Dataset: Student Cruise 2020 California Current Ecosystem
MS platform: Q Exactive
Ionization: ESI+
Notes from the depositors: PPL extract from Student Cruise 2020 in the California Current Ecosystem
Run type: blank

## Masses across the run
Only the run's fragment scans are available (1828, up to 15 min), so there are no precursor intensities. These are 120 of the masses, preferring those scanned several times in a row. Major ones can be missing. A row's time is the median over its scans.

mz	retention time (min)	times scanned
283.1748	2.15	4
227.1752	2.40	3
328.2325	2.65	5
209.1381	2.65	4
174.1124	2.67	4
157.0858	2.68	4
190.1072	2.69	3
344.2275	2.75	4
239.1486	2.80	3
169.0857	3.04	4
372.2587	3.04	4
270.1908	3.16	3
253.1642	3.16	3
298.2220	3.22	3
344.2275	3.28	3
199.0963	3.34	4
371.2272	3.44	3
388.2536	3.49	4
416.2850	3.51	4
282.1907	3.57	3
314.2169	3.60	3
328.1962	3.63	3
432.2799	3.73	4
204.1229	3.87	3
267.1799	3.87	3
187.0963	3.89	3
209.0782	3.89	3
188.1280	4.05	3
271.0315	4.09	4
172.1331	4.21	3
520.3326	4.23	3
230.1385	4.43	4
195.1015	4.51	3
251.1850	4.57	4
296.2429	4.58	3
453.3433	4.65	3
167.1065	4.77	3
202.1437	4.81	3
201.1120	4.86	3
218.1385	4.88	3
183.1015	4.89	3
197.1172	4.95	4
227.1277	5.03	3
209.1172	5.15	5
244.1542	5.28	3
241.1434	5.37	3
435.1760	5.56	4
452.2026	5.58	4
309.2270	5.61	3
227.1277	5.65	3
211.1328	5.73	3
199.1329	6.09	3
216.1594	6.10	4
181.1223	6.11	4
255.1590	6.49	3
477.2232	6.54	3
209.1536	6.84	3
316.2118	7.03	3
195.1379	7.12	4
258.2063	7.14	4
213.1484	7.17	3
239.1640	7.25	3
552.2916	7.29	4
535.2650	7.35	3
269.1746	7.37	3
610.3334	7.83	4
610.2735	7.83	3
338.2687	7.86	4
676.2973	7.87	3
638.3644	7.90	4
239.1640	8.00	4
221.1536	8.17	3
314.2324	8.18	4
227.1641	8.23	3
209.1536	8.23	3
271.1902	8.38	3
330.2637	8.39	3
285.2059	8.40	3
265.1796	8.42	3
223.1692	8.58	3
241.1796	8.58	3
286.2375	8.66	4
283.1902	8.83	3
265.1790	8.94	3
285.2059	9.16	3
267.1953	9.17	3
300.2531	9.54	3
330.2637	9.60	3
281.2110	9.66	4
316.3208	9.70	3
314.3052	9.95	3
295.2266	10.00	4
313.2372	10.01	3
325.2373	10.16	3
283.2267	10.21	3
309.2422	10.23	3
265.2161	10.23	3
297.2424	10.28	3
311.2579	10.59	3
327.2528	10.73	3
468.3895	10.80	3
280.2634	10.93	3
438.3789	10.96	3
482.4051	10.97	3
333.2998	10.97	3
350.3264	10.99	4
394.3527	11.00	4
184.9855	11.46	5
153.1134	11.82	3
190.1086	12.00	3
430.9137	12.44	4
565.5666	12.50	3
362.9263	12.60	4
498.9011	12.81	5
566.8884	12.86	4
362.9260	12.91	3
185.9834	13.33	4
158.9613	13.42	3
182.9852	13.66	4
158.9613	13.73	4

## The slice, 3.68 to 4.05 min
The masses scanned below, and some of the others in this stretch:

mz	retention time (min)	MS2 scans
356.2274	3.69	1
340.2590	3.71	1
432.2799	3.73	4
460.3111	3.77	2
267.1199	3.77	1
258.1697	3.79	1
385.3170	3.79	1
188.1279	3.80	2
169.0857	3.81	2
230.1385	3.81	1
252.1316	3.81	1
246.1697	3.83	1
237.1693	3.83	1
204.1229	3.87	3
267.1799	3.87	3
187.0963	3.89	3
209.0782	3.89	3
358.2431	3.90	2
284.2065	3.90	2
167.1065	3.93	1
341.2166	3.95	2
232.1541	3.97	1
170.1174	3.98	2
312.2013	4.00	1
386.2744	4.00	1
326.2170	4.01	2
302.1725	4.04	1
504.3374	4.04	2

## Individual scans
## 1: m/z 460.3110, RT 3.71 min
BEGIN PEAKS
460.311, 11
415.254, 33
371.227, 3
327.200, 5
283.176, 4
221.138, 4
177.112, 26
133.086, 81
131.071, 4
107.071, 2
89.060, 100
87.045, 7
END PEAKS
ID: Tentatively PEG-10EO, CCOCCOCCOCCOCCOCCOCCOCCOCCOCCO (C20H42O10, [M+NH4]+). Estimated probability 0.55. Likely class: Organooxygen compounds.
Fragment ions: 87.045: C4H7O2+ | 89.060: C4H9O2+ | 133.086: C6H13O3+ | 177.112: C8H17O4+ | 415.254: C18H39O10+ loss of C2H7N | 460.311: C20H46NO10+ (precursor)
Chance of each structure for C20H42O10 [M+NH4]+: PEG-10EO, CCOCCOCCOCCOCCOCCOCCOCCOCCOCCO 0.55 | none of these 0.45

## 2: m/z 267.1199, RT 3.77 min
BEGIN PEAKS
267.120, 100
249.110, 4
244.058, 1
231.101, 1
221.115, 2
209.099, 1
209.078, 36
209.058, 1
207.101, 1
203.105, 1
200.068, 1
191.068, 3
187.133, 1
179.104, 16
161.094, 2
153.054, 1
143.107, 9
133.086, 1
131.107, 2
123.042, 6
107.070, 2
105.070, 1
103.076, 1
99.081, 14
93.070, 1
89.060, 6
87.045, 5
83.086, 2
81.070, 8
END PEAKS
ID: Likely formula C12H20O5 ([M+Na]+, ion C12H20NaO5+). Estimated probability 0.84.
Fragment ions: 81.070: C6H9+ | 83.086: C6H11+ | 87.045: C4H7O2+ | 89.060: C4H9O2+ | 99.081: C6H11O+ | 107.070: C4H11O3+ | 123.042: C5H8NaO2+ | 131.107: C7H15O2+ | 143.107: C8H15O2+ | 161.094: C9H14NaO+ | 179.104: C9H16NaO2+ loss of C3H4O3 | 191.068: C9H12NaO3+ loss of C3H8O2 | 209.078: C9H14NaO4+ loss of C3H6O | 221.115: C11H18NaO3+ loss of CH2O2 | 249.110: C12H18NaO4+ loss of H2O | 267.120: C12H20NaO5+ (precursor)

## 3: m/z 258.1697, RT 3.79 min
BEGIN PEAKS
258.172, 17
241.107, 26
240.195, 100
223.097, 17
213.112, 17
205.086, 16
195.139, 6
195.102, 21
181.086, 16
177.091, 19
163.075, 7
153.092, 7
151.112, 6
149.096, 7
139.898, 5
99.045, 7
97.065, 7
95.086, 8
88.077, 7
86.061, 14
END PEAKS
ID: Best ion formula, uncertain: C13H24NO4+. The call may need more than this one scan.

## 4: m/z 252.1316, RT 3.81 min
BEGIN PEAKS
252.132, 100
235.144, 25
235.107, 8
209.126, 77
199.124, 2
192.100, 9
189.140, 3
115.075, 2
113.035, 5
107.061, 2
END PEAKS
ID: Best ion formula, uncertain: C10H19N3NaO3+. Estimated probability 0.73.
Fragment ions: 113.035: C4H5N2O2+ | 192.100: C9H15NNaO2+ loss of CH4N2O | 209.126: C9H18N2NaO2+ loss of HNCO | 235.107: C10H16N2NaO3+ loss of NH3 | 252.132: C10H19N3NaO3+ (precursor)

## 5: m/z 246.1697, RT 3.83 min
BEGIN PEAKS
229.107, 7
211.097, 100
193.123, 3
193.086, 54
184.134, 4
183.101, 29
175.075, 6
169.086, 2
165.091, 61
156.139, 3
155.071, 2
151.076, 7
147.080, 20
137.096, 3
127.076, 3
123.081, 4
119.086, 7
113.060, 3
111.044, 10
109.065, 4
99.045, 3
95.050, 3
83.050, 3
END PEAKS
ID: Best ion formula, uncertain: C12H24NO4+. The call may need more than this one scan. Much of the strong signal is not assigned to this ion.

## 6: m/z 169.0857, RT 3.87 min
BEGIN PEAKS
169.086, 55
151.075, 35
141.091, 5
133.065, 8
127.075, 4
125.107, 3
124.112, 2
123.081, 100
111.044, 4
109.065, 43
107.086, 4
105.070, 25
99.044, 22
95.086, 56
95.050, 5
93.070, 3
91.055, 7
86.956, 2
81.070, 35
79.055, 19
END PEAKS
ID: The ion is C9H13O3+. Estimated probability 1.00.
Fragment ions: 79.055: C6H7+ loss of C3H6O3 | 81.070: C6H9+ loss of C3H4O3 | 91.055: C7H7+ loss of C2H6O3 | 95.050: C6H7O+ loss of C3H6O2 | 95.086: C7H11+ loss of C2H2O3 | 99.044: C5H7O2+ loss of C4H6O | 105.070: C8H9+ loss of CH2O2 + H2O | 109.065: C7H9O+ loss of C2H4O2 | 111.044: C6H7O2+ loss of C3H6O | 123.081: C8H11O+ loss of CH2O2 | 127.075: C7H11O2+ loss of C2H2O | 133.065: C9H9O+ loss of 2 H2O | 141.091: C8H13O2+ loss of CO | 151.075: C9H11O2+ loss of H2O | 169.086: C9H13O3+ (precursor)

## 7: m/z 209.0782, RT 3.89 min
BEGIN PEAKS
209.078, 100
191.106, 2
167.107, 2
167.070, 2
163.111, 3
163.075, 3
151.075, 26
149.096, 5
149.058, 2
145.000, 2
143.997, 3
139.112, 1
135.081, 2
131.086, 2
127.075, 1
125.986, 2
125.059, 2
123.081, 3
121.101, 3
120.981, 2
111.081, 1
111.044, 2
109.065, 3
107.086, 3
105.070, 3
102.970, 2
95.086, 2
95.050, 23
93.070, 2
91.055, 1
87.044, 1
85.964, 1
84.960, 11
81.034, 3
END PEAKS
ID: Best ion formula, uncertain: C9H14NaO4+. Estimated probability 0.59.
Fragment ions: 81.034: C5H5O+ | 87.044: C4H7O2+ | 91.055: C7H7+ | 93.070: C7H9+ | 95.050: C6H7O+ | 95.086: C7H11+ | 105.070: C8H9+ | 107.086: C8H11+ | 109.065: C7H9O+ | 111.044: C6H7O2+ loss of C3H7NaO2 | 111.081: C7H11O+ loss of C2H3NaO3 | 123.081: C8H11O+ loss of CH3NaO3 | 125.059: C7H9O2+ loss of C2H5NaO2 | 127.075: C7H11O2+ loss of C2H3NaO2 | 135.081: C9H11O+ | 149.058: C7H10NaO2+ loss of C2H4O2 | 151.075: C9H11O2+ | 167.070: C9H11O3+ | 209.078: C9H14NaO4+ (precursor)

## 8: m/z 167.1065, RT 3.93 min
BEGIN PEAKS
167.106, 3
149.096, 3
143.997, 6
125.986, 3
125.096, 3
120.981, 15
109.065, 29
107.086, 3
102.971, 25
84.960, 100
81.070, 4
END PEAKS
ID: Best ion formula, uncertain: C10H15O2+. Much of the strong signal is not assigned to this ion.

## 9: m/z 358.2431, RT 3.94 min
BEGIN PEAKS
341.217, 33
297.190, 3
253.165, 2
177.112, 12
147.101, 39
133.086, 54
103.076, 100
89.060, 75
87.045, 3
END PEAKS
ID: [M+NH4]+ of C15H32O8, probably COCCOCCOCCOCCOCCOCCOCCO. Estimated probability 0.76. Likely class: Organooxygen compounds.
Fragment ions: 89.060: C4H9O2+ | 103.076: C5H11O2+ | 133.086: C6H13O3+ | 147.101: C7H15O3+ | 177.112: C8H17O4+
Chance of each structure for C15H32O8 [M+NH4]+: COCCOCCOCCOCCOCCOCCOCCO 0.76 | none of these 0.24

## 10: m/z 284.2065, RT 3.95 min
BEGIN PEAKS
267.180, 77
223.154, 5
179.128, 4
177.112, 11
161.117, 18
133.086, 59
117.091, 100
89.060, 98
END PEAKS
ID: Tentatively 3,6,9,12,15-Pentaoxaheptadecan-1-ol, CCOCCOCCOCCOCCOCCO (C12H26O6, [M+NH4]+). Estimated probability 0.60. Likely class: Organooxygen compounds.
Fragment ions: 89.060: C4H9O2+ | 117.091: C6H13O2+ | 133.086: C6H13O3+ | 223.154: C10H23O5+ loss of C2H7NO | 267.180: C12H27O6+ loss of NH3
Chance of each structure for C12H26O6 [M+NH4]+: 3,6,9,12,15-Pentaoxaheptadecan-1-ol, CCOCCOCCOCCOCCOCCO 0.60 | none of these 0.40

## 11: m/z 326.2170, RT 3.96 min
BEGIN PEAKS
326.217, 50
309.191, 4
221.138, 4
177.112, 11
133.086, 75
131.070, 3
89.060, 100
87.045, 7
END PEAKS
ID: Likely formula C14H28O7 ([M+NH4]+, ion C14H32NO7+). Estimated probability 0.93.
Fragment ions: 87.045: C4H7O2+ | 89.060: C4H9O2+ | 133.086: C6H13O3+ | 177.112: C8H17O4+ | 221.138: C10H21O5+ | 326.217: C14H32NO7+ (precursor)
Chance of each structure: 21-Crown-7, C1COCCOCCOCCOCCOCCOCCO1 as [M+NH4]+ 0.45 | C=COCCOCCOCCOCCOCCOCCO as [M+NH4]+ 0.12 | 2-methyl-1,3,6,9,12,15,18-heptaoxacycloicosane, CC1OCCOCCOCCOCCOCCOCCO1 as [M+NH4]+ 0.07 | NCCOCCOCCOCCOCCOCCOCCO as [M+H]+ 0.03 | none of these 0.33

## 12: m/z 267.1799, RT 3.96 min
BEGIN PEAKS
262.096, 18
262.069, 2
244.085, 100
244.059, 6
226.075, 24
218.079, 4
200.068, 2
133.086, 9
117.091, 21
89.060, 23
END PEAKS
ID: The ion is C12H27O6+. A better scan would help confirm this. Much of the strong signal is not assigned to this ion.

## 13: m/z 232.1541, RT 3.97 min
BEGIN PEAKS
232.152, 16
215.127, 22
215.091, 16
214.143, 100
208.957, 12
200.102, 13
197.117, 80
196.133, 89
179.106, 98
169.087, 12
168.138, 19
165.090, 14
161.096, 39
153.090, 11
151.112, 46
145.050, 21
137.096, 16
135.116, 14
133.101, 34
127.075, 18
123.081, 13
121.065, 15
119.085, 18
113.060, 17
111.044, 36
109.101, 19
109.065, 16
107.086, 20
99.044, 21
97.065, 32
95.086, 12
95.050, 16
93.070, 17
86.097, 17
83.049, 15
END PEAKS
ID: The ion is C11H22NO4+. Estimated probability 1.00.
Fragment ions: 83.049: C5H7O+ | 93.070: C7H9+ | 95.050: C6H7O+ | 95.086: C7H11+ | 97.065: C6H9O+ | 99.044: C5H7O2+ | 107.086: C8H11+ | 109.065: C7H9O+ | 109.101: C8H13+ | 111.044: C6H7O2+ | 113.060: C6H9O2+ | 119.085: C9H11+ | 121.065: C8H9O+ | 123.081: C8H11O+ | 127.075: C7H11O2+ | 133.101: C10H13+ | 137.096: C9H13O+ | 145.050: C6H9O4+ loss of C5H13N | 151.112: C10H15O+ | 161.096: C11H13O+ | 168.138: C10H18NO+ loss of CH2O2 + H2O | 169.087: C9H13O3+ | 179.106: C11H15O2+ loss of 2 H2O + NH3 | 196.133: C11H18NO2+ loss of 2 H2O | 197.117: C11H17O3+ loss of H2O + NH3 | 214.143: C11H20NO3+ loss of H2O | 215.127: C11H19O4+ loss of NH3

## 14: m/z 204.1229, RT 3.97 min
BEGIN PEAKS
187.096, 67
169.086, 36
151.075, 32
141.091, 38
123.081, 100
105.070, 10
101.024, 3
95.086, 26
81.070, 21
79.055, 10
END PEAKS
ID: The ion is C9H18NO4+. Estimated probability 1.00.
Fragment ions: 79.055: C6H7+ | 81.070: C6H9+ | 95.086: C7H11+ | 105.070: C8H9+ | 123.081: C8H11O+ | 141.091: C8H13O2+ loss of CH5NO2 | 151.075: C9H11O2+ loss of 2 H2O + NH3 | 169.086: C9H13O3+ loss of H2O + NH3 | 187.096: C9H15O4+ loss of NH3

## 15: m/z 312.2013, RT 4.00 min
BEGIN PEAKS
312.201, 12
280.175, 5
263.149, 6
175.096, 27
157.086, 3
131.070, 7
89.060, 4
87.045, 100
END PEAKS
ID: Likely formula C13H26O7 ([M+NH4]+, ion C13H30NO7+). Estimated probability 0.99. Likely class: Organooxygen compounds.
Fragment ions: 87.045: C4H7O2+ | 89.060: C4H9O2+ | 131.070: C6H11O3+ | 263.149: C12H23O6+ | 312.201: C13H30NO7+ (precursor)
Chance of each structure for C13H26O7 [M+NH4]+: COCCOCCOCCOCCOCCOC(C)=O 0.18 | 2-methoxy-1,4,7,10,13,16-hexaoxacyclooctadecane, COC1COCCOCCOCCOCCOCCO1 0.07 | COCCOCCOCCOCCOCCOCC=O 0.03 | none of these 0.72

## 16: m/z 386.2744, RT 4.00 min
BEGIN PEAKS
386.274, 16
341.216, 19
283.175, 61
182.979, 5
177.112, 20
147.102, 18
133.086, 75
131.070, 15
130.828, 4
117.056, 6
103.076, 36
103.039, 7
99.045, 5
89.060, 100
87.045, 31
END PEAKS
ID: Best ion formula, uncertain: C17H40NO8+. Estimated probability 0.57.
Fragment ions: 87.045: C4H7O2+ | 89.060: C4H9O2+ | 99.045: C5H7O2+ | 103.039: C4H7O3+ | 103.076: C5H11O2+ | 117.056: C5H9O3+ | 131.070: C6H11O3+ | 133.086: C6H13O3+ | 147.102: C7H15O3+ | 177.112: C8H17O4+ | 283.175: C12H27O7+ | 386.274: C17H40NO8+ (precursor)

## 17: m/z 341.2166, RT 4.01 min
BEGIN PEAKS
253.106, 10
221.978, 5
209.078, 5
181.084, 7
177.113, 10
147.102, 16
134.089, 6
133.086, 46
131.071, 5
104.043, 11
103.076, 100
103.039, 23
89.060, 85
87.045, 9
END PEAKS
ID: Elutes with scan 9, and together they fit one molecule, C15H32O8, as [M+NH4]+ there and [M+H]+ here. Tentatively COCCOCCOCCOCCOCCOCCOCCO (C15H32O8, [M+H]+). Estimated probability 0.68. Likely class: Organooxygen compounds.
Fragment ions: 87.045: C4H7O2+ | 89.060: C4H9O2+ | 103.039: C4H7O3+ | 103.076: C5H11O2+ | 131.071: C6H11O3+ | 133.086: C6H13O3+ | 147.102: C7H15O3+ | 177.113: C8H17O4+
Chance of each structure for C15H32O8 [M+H]+: COCCOCCOCCOCCOCCOCCOCCO 0.68 | none of these 0.32

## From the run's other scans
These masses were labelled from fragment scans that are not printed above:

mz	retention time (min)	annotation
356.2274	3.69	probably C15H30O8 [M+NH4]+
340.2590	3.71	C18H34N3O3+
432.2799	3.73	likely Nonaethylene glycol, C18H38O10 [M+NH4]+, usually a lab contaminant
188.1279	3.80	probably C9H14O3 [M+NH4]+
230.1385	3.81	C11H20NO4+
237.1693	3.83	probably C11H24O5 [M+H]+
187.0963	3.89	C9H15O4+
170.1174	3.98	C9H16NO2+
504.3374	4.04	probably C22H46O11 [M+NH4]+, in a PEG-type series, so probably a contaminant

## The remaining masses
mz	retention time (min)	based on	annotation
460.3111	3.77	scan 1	tentatively PEG-10EO, C20H42O10 [M+NH4]+, usually a lab contaminant
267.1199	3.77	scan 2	probably C12H20O5 [M+Na]+
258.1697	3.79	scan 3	tentatively C13H24NO4+
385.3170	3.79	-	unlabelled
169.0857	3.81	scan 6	C9H13O3+
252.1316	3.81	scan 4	tentatively C10H19N3NaO3+
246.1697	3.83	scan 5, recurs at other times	tentatively C12H24NO4+ (the spectrum may be mixed) (perhaps background, or a peak's tail)
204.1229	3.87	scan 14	C9H18NO4+
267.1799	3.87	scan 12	probably C12H27O6+ (the spectrum may be mixed)
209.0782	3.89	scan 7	tentatively C9H14NaO4+
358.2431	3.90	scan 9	likely COCCOCCOCCOCCOCCOCCOCCO, C15H32O8 [M+NH4]+, usually a lab contaminant
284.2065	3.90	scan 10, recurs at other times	tentatively 3,6,9,12,15-Pentaoxaheptadecan-1-ol, C12H26O6 [M+NH4]+, usually a lab contaminant (perhaps background, or a peak's tail)
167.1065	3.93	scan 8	tentatively C10H15O2+ (the spectrum may be mixed)
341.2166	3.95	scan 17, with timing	probably [M+H]+ of the molecule that gives 358.2431 (likely COCCOCCOCCOCCOCCOCCOCCO), usually a lab contaminant
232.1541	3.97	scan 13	C11H22NO4+
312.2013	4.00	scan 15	probably C13H26O7 [M+NH4]+
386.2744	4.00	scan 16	tentatively C17H40NO8+
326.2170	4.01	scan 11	probably C14H28O7 [M+NH4]+, in a PEG-type series, so probably a contaminant
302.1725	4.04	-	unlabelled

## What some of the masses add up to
- At 3.90 min, 2 masses probably come from one molecule, likely COCCOCCOCCOCCOCCOCCOCCO (C15H32O8), usually a lab contaminant: 358.2431 [M+NH4]+ and 341.2166 [M+H]+.